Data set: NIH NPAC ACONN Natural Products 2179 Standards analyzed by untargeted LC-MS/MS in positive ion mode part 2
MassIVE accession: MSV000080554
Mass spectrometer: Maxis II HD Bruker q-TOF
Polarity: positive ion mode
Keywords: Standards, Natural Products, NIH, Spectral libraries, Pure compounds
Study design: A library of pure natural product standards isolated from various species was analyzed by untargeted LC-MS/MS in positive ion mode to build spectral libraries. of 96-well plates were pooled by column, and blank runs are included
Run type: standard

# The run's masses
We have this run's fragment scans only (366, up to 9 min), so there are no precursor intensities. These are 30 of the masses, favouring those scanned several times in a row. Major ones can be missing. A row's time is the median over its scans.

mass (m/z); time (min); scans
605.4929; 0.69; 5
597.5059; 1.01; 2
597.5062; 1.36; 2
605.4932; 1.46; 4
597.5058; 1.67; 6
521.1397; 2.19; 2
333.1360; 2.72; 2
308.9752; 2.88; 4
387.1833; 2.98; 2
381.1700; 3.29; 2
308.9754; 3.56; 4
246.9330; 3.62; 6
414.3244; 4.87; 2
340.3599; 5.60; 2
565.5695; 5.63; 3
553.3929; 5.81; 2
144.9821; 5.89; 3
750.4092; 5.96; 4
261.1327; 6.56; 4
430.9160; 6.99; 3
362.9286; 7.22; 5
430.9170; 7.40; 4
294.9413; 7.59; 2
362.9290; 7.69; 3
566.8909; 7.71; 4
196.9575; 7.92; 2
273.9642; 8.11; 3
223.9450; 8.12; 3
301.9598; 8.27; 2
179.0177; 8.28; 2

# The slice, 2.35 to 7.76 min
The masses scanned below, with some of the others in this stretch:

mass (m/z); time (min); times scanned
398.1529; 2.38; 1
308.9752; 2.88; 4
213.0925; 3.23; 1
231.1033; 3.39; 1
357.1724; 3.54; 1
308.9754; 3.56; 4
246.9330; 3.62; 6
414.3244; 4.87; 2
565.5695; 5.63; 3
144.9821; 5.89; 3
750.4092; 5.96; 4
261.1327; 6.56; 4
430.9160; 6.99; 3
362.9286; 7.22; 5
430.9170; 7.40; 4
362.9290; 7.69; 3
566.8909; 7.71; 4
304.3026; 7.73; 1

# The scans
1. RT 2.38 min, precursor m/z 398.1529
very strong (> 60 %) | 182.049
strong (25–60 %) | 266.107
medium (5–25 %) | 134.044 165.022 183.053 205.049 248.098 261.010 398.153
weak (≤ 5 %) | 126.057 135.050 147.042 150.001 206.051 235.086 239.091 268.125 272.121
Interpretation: Ion C16H24N5O5S+, likely [M+H]+ of C16H23N5O5S; structure open.
Ranked candidates for C16H23N5O5S [M+H]+:
- 2-Methylthioribosyl-trans-zeatin, CSc1nc(NCC=C(C)CO)c2ncn(C3OC(CO)C(O)C3O)c2n1 (0.48)
- CSc1nc(NC(O)C=C(C)C)c2ncn(C3OC(CO)C(O)C3O)c2n1 (0.04)
- none of these (0.48)

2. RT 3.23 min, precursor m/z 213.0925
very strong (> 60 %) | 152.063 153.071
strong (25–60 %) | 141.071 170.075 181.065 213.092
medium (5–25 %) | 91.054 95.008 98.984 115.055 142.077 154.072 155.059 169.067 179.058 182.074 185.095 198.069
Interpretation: Ion C14H13O2+, likely [M+H]+ of C14H12O2; structure open.

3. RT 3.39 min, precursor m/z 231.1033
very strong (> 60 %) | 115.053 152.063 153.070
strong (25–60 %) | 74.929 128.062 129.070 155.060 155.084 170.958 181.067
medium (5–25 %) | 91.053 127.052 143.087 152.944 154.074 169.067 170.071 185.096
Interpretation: Ion C14H15O3+, likely [M+H]+ of C14H14O3; structure open.
Ranked candidates for C14H14O3 [M+H]+:
- Kawain, COC1=CC(=O)OC(C=Cc2ccccc2)C1 (0.11)
- none of these (0.89)

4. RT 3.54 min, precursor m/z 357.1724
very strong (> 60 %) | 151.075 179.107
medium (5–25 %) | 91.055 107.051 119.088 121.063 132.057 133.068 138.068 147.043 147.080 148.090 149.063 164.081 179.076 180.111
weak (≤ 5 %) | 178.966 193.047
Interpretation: [M+H]+ of C21H24O5: COc1ccc(CC(C)Oc2ccc(C=CC=O)cc2OC)cc1OC. Class: Cinnamaldehydes.
Ranked candidates for C21H24O5 [M+H]+:
- COc1ccc(CC(C)Oc2ccc(C=CC=O)cc2OC)cc1OC (1.00)
- none of these (0.00)

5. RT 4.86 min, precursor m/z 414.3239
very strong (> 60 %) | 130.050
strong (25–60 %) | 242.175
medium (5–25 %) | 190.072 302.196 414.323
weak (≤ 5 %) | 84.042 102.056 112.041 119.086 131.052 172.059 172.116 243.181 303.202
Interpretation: Ion C23H44NO5+, likely [M+H]+ of C23H43NO5; structure open.

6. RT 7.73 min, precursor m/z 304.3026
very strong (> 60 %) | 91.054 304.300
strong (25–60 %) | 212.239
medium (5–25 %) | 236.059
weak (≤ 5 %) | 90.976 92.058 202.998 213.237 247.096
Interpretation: [M]+ of C21H38N: Benzododecinium, CCCCCCCCCCCC[N+](C)(C)Cc1ccccc1, or an isomer much like it. Class: Benzene and substituted derivatives.
Ranked candidates for C21H38N [M]+:
- Benzododecinium, CCCCCCCCCCCC[N+](C)(C)Cc1ccccc1 (0.48)
- none of these (0.52)

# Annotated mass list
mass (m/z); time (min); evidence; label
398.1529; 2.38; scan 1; probably C16H23N5O5S [M+H]+
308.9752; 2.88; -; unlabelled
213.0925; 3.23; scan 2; probably C14H12O2 [M+H]+
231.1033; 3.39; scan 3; probably C14H14O3 [M+H]+
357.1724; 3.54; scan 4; COc1ccc(CC(C)Oc2ccc(C=CC=O)cc2OC)cc1OC, C21H24O5 [M+H]+
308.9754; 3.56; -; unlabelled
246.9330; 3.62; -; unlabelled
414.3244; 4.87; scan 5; probably C23H43NO5 [M+H]+
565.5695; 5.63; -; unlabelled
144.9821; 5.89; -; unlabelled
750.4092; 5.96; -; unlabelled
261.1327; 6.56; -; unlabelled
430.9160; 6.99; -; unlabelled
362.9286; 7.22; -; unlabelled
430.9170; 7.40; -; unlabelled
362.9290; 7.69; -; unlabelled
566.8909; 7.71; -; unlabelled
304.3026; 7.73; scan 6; Benzododecinium or an isomer, C21H38N [M]+, usually a lab contaminant